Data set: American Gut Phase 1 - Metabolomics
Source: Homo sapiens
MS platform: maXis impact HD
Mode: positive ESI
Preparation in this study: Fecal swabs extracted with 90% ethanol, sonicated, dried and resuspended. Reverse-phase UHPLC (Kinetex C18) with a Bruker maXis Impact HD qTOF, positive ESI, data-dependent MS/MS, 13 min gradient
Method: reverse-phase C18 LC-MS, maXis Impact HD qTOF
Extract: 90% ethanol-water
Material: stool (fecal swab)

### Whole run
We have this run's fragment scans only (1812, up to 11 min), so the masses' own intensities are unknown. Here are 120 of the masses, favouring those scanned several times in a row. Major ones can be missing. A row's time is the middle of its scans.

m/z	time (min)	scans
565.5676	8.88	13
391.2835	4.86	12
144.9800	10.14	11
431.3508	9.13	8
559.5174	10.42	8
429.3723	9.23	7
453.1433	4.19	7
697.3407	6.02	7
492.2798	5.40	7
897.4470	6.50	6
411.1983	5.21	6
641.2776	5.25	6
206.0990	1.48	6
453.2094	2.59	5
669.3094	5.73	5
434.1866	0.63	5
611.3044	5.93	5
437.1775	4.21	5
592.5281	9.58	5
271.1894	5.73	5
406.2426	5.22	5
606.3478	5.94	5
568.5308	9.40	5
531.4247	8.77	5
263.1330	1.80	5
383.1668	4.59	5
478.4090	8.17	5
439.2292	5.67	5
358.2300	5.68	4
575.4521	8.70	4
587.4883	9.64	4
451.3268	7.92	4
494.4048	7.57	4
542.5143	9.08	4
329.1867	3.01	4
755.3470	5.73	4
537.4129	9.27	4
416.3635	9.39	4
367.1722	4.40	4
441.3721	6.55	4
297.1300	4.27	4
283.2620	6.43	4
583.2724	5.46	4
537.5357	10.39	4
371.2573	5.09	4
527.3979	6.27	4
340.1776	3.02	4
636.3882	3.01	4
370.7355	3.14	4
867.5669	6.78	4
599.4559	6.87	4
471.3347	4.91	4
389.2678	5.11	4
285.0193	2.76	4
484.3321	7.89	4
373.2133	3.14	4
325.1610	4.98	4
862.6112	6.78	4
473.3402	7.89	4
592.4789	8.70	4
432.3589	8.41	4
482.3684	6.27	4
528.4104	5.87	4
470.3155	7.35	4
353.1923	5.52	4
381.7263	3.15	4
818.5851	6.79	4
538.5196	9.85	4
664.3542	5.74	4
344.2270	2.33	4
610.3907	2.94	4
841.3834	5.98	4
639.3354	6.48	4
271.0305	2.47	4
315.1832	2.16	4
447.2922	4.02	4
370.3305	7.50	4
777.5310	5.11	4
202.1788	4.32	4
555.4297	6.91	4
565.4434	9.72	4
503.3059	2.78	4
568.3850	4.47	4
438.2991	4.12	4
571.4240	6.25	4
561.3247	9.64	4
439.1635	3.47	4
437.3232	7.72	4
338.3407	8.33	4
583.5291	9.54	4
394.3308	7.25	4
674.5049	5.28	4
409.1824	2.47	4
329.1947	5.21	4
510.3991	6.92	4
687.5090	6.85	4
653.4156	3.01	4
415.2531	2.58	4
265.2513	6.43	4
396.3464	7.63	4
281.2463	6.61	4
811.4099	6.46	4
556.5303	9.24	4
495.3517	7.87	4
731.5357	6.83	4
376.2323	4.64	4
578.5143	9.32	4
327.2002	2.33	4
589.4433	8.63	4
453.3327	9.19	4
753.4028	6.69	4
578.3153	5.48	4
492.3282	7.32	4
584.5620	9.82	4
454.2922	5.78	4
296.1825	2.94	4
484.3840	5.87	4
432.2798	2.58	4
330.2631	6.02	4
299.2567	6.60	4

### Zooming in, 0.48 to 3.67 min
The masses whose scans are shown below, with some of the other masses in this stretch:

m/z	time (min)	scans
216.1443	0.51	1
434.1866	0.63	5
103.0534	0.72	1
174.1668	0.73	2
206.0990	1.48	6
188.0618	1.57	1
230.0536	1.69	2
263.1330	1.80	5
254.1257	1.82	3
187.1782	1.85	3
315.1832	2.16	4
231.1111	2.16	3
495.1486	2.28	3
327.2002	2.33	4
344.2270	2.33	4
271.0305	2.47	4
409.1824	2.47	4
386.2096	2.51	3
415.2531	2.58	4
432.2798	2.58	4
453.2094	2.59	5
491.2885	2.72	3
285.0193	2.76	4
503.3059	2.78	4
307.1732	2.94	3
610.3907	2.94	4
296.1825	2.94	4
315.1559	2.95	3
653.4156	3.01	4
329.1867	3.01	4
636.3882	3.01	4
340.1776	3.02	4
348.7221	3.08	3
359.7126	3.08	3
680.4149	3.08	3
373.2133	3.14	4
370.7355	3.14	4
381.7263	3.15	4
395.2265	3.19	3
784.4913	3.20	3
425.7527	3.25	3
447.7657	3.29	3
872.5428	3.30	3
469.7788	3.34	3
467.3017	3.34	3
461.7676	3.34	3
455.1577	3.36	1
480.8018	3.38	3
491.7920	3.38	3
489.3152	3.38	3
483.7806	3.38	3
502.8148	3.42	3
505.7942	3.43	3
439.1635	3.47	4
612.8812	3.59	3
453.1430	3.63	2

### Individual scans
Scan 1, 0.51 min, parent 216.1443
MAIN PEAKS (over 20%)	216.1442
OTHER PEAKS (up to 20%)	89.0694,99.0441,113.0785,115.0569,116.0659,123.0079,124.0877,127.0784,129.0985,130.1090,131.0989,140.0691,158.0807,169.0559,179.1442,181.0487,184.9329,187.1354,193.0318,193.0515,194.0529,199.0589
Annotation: Low-mass fragments fit 89.0694 C3H9N2O+.

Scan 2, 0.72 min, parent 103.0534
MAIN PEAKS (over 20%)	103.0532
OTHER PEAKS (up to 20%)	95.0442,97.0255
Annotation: Ion formula C8H7+; adduct and structure open. This scan alone may not settle the call.

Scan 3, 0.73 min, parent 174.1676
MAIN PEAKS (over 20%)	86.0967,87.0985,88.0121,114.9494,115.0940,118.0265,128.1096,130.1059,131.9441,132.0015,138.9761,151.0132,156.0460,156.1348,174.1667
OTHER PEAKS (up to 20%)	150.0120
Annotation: Losses from the precursor: C3H9N to 115.0940.

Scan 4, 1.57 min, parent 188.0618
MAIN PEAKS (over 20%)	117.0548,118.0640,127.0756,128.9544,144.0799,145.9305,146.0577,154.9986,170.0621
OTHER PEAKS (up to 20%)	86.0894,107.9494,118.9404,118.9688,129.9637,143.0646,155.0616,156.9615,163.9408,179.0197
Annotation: Low-mass fragments fit 127.0756 C7H11O2+.

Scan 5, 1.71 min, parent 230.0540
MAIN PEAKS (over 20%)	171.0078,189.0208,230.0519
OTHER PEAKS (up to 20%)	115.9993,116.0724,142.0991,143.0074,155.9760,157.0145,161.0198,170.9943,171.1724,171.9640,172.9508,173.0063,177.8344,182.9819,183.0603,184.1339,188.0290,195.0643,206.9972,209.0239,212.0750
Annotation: Tentative composition C6H9ClN7O+.

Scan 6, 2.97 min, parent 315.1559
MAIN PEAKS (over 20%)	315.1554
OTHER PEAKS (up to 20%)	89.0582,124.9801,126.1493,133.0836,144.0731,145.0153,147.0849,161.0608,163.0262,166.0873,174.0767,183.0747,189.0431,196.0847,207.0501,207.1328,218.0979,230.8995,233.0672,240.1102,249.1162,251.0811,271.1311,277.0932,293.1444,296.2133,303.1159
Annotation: Tentative composition C19H23O4+. This scan alone may not settle the call.

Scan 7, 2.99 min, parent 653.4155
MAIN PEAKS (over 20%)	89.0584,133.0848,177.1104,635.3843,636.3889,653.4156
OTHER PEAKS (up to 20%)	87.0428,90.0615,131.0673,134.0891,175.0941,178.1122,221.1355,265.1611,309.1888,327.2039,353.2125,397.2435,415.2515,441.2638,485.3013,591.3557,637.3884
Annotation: Low-mass fragments fit 89.0584 C4H9O2+, 87.0428 C4H7O2+. Commonly read as 89.0584 (polyethylene glycol unit), though other structures fit.

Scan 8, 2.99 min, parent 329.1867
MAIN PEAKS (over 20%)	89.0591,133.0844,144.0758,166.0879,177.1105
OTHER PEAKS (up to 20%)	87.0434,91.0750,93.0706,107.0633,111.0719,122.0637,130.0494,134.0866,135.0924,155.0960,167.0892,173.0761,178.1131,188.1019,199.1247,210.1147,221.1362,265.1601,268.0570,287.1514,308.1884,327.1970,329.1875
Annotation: Low-mass fragments fit 91.0750 C4H11O2+, 89.0591 C4H9O2+. Commonly read as 89.0591 (polyethylene glycol unit), though other structures fit.

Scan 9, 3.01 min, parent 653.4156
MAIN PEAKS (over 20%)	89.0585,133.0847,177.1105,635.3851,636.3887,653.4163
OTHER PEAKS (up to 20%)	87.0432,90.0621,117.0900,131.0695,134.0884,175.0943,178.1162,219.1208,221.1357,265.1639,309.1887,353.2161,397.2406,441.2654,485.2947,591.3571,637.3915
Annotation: Low-mass fragments fit 89.0585 C4H9O2+, 87.0432 C4H7O2+. Commonly read as 89.0585 (polyethylene glycol unit), though other structures fit.

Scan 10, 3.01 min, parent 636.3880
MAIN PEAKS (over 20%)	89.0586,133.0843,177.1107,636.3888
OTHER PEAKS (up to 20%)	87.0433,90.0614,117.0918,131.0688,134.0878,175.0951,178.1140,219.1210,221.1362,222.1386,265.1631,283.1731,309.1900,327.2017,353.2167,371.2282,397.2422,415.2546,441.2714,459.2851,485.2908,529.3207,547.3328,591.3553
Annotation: Low-mass fragments fit 89.0586 C4H9O2+, 87.0433 C4H7O2+. Commonly read as 89.0586 (polyethylene glycol unit), though other structures fit.

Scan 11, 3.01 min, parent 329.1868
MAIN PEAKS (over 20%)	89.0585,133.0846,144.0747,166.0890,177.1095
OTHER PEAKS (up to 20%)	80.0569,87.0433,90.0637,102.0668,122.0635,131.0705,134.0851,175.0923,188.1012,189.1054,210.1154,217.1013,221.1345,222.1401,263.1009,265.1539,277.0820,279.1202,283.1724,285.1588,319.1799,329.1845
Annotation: Low-mass fragments fit 144.0747 C5H10N3O2+, 89.0585 C4H9O2+, 87.0433 C4H7O2+. Commonly read as 89.0585 (polyethylene glycol unit), though other structures fit.

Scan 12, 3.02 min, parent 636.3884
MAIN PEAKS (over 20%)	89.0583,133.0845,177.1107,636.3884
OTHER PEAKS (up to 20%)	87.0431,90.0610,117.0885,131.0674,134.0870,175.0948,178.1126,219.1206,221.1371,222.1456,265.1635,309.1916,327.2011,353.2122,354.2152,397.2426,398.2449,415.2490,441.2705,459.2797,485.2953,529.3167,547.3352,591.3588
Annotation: Low-mass fragments fit 89.0583 C4H9O2+, 87.0431 C4H7O2+. Commonly read as 89.0583 (polyethylene glycol unit), though other structures fit.

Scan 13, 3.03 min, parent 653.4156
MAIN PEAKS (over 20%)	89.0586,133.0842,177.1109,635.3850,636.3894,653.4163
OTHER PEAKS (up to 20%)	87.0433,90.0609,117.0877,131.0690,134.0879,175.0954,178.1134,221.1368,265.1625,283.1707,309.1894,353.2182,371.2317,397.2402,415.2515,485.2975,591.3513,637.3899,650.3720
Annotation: Low-mass fragments fit 89.0586 C4H9O2+, 87.0433 C4H7O2+. Commonly read as 89.0586 (polyethylene glycol unit), though other structures fit. Tentative formulas, best first: C31H61N2O12+ 0.12.

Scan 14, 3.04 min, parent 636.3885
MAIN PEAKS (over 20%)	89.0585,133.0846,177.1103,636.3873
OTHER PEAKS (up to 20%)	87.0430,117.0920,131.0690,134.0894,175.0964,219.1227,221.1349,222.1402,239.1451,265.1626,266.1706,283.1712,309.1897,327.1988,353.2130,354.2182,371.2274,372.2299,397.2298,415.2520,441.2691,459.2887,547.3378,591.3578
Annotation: Low-mass fragments fit 89.0585 C4H9O2+, 87.0430 C4H7O2+. Commonly read as 89.0585 (polyethylene glycol unit), though other structures fit.

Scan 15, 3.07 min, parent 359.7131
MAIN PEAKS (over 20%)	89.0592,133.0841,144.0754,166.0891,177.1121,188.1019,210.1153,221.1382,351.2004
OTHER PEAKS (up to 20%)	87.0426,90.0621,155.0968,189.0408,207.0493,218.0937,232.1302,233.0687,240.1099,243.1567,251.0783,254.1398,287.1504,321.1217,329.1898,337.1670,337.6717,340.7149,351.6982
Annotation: Low-mass fragments fit 89.0592 C4H9O2+, 87.0426 C4H7O2+. Commonly read as 89.0592 (polyethylene glycol unit), though other structures fit.

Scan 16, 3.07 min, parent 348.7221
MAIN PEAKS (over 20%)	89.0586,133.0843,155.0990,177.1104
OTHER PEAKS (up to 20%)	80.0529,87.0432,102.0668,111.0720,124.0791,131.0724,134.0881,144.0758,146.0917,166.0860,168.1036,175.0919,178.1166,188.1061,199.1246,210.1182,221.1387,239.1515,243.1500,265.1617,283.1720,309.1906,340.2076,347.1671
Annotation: Low-mass fragments fit 89.0586 C4H9O2+. Commonly read as 89.0586 (polyethylene glycol unit), though other structures fit.

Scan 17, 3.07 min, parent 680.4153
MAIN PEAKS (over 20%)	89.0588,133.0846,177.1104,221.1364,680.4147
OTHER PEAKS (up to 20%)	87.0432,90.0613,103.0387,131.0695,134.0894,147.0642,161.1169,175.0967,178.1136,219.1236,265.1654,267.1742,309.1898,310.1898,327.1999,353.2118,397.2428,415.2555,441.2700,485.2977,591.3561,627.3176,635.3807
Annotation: [M+H]+ of C30H62O16; best candidate, uncertain: HO-PEG15-OH, OCCOCCOCCOCCOCCOCCOCCOCCOCCOCCOCCOCCOCCOCCOCCO. The selected precursor is its M+1 isotope peak.

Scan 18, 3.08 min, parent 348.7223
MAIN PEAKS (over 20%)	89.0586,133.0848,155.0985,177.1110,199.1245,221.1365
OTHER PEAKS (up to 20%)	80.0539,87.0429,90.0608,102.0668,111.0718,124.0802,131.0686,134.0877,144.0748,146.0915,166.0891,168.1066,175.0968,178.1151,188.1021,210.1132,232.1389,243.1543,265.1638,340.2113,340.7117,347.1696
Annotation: Low-mass fragments fit 144.0748 C5H10N3O2+, 89.0586 C4H9O2+, 87.0429 C4H7O2+. Commonly read as 89.0586 (polyethylene glycol unit), though other structures fit.

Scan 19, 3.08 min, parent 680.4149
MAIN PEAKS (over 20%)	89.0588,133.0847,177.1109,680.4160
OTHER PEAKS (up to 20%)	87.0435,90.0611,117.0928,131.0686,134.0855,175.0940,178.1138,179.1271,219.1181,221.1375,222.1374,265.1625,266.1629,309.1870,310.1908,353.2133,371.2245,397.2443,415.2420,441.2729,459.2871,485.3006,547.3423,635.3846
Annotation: [M+H]+ of C30H62O16; best candidate, uncertain: HO-PEG15-OH, OCCOCCOCCOCCOCCOCCOCCOCCOCCOCCOCCOCCOCCOCCOCCO. The selected precursor is its M+1 isotope peak.

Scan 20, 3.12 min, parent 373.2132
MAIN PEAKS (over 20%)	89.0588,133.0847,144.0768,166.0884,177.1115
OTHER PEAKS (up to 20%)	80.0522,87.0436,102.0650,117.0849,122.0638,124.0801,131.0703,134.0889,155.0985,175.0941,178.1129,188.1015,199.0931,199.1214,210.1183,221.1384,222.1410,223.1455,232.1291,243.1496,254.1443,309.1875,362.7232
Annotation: Likely magnesium adduct ion: MgC11H33N4O8+.

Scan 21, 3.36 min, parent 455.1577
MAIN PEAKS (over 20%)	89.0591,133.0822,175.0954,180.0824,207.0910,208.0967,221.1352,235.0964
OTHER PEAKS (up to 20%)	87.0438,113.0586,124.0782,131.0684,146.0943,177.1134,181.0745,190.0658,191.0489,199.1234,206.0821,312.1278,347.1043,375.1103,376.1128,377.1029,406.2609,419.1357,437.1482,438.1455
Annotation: Tentative composition C22H24ClN6O3+.
Peak formulas, by exact mass:
437.1482 = C22H22ClN6O2+ (H2O lost)
419.1357 = C22H20ClN6O+ (2 H2O lost)
375.1103 = C20H16ClN6+
347.1043 = C20H16ClN4+
221.1352 = C6H17N6O3+
206.0821 = C14H10N2+•
181.0745 = C12H9N2+
146.0943 = C10H12N+
131.0684 = C6H11O3+
113.0586 = C6H9O2+
87.0438 = C4H7O2+
Possible structures for C22H23ClN6O3 [M+H]+ (probability):
OCCCC(O)c1nc(Cl)c(CO)n1Cc1ccc(-c2ccccc2-c2nn[nH]n2)cc1 (in silico), p=4%
CC(O)C(O)Cc1nc(Cl)c(CO)n1Cc1ccc(-c2ccccc2-c2nn[nH]n2)cc1 (in silico), p=3%
CC(O)CC(O)c1nc(Cl)c(CO)n1Cc1ccc(-c2ccccc2-c2nn[nH]n2)cc1 (in silico), p=3%
something else, p=90%

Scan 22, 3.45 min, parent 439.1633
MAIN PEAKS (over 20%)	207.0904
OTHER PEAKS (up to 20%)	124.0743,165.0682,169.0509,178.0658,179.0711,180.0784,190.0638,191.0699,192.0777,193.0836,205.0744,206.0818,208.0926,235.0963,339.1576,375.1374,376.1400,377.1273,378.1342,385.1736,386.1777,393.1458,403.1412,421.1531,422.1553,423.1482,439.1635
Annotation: Tentatively CC(O)CCc1nc(Cl)c(CO)n1Cc1ccc(-c2ccccc2-c2nn[nH]n2)cc1 or a related isomer (C22H23ClN6O2, [M+H]+).
Peak formulas, by exact mass:
439.1635 = C22H24ClN6O2+ precursor
421.1531 = C22H22ClN6O+ (H2O lost)
385.1736 = C22H21N6O+
235.0963 = C14H11N4+
207.0904 = C14H11N2+
205.0744 = C14H9N2+
192.0777 = C8H15ClNO2+
190.0638 = C14H8N+
Possible structures for C22H23ClN6O2 [M+H]+ (probability):
CC(O)CCc1nc(Cl)c(CO)n1Cc1ccc(-c2ccccc2-c2nn[nH]n2)cc1, p=11%
CCCC(O)c1nc(Cl)c(CO)n1Cc1ccc(-c2ccccc2-c2nn[nH]n2)cc1, p=6%
something else, p=83%

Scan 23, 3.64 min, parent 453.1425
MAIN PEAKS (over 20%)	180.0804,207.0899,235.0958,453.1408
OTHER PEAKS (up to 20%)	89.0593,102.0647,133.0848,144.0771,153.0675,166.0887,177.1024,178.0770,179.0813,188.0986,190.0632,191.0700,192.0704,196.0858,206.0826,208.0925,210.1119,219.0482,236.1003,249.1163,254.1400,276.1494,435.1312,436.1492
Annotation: Likely formula C22H21ClN6O3 ([M+H]+, ion C22H22ClN6O3+).
Peak formulas, by exact mass:
453.1408 = C22H22ClN6O3+ precursor
235.0958 = C14H11N4+
207.0899 = C14H11N2+
196.0858 = C12H10N3+
191.0700 = C11H11O3+
190.0632 = C14H8N+
180.0804 = C13H10N+
153.0675 = C6H14ClO2+
102.0647 = C3H8N3O+
Possible structures for C22H21ClN6O3 [M+H]+ (probability):
CC(O)CCc1nc(Cl)c(C(=O)O)n1Cc1ccc(-c2ccccc2-c2nn[nH]n2)cc1 (in silico), p=9%
CCCC(O)c1nc(Cl)c(C(=O)O)n1Cc1ccc(-c2ccccc2-c2nn[nH]n2)cc1 (in silico), p=3%
something else, p=88%

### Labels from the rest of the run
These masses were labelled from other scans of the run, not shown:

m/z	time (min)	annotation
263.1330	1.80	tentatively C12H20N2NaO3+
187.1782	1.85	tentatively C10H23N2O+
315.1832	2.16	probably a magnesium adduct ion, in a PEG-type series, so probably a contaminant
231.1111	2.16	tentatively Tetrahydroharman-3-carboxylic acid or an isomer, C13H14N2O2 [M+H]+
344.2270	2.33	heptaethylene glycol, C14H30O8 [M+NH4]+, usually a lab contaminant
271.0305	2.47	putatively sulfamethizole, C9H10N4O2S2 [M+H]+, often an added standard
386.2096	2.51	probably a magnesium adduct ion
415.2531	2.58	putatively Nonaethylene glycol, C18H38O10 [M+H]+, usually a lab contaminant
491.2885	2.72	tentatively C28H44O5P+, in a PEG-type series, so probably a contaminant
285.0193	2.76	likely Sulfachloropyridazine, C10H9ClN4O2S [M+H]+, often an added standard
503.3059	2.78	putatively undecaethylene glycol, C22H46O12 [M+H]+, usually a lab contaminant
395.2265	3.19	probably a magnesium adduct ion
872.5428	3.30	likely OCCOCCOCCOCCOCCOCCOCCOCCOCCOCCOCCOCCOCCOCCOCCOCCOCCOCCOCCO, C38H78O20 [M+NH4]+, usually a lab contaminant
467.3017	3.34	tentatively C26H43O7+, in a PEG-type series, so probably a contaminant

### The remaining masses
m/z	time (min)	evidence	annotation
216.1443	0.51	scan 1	unlabelled
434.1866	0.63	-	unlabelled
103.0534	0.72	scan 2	probably C8H7+
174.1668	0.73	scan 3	unlabelled
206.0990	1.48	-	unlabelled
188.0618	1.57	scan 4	unlabelled
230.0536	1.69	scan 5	tentatively C6H9ClN7O+
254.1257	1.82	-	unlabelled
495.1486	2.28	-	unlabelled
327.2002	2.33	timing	probably [M+H]+ of the molecule that gives 344.2270 (heptaethylene glycol), usually a lab contaminant
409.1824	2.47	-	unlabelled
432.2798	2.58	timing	probably [M+NH4]+ of the molecule that gives 415.2531 (putatively Nonaethylene glycol), usually a lab contaminant
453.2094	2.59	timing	probably [M+K]+ of the molecule that gives 415.2531 (putatively Nonaethylene glycol), usually a lab contaminant
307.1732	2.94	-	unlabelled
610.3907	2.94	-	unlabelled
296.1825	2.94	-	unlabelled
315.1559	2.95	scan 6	tentatively C19H23O4+
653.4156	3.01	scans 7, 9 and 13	unlabelled
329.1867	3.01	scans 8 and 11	unlabelled
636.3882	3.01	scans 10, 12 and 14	unlabelled
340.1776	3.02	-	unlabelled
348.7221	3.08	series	probably an ethoxylated polymer, in a series 44.026 Da apart in neutral mass
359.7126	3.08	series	probably an ethoxylated polymer, in a series 44.026 Da apart in neutral mass
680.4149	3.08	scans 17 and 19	perhaps an isotope peak of C30H63O16+
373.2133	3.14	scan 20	probably a magnesium adduct ion
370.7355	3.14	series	probably an ethoxylated polymer, in a series 44.026 Da apart in neutral mass
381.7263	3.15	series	probably an ethoxylated polymer, in a series 44.026 Da apart in neutral mass
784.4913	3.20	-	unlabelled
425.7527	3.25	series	probably an ethoxylated polymer, in a series 44.026 Da apart in neutral mass
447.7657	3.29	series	probably an ethoxylated polymer, in a series 44.026 Da apart in neutral mass
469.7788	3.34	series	probably an ethoxylated polymer, in a series 44.026 Da apart in neutral mass
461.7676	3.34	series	probably an ethoxylated polymer, in a series 44.026 Da apart in neutral mass
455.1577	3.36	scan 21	tentatively C22H24ClN6O3+
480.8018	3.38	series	probably an ethoxylated polymer, in a series 44.026 Da apart in neutral mass
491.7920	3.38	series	probably an ethoxylated polymer, in a series 44.026 Da apart in neutral mass
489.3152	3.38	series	probably an ethoxylated polymer, in a series 44.026 Da apart in neutral mass
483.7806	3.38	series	probably an ethoxylated polymer, in a series 44.026 Da apart in neutral mass
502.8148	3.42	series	probably an ethoxylated polymer, in a series 44.026 Da apart in neutral mass
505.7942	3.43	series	probably an ethoxylated polymer, in a series 44.026 Da apart in neutral mass
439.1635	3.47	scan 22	tentatively CC(O)CCc1nc(Cl)c(CO)n1Cc1ccc(-c2ccccc2-c2nn[nH]n2)cc1 or an isomer, C22H23ClN6O2 [M+H]+
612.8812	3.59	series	probably an ethoxylated polymer, in a series 44.026 Da apart in neutral mass
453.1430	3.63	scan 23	probably C22H21ClN6O3 [M+H]+

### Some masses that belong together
- At 2.33 min, 2 masses probably come from one molecule, heptaethylene glycol (C14H30O8), usually a lab contaminant: 344.2270 [M+NH4]+ and 327.2002 [M+H]+.
- At 2.58 min, 3 masses probably come from one molecule, putatively Nonaethylene glycol (C18H38O10), usually a lab contaminant: 415.2531 [M+H]+, 432.2798 [M+NH4]+ and 453.2094 [M+K]+.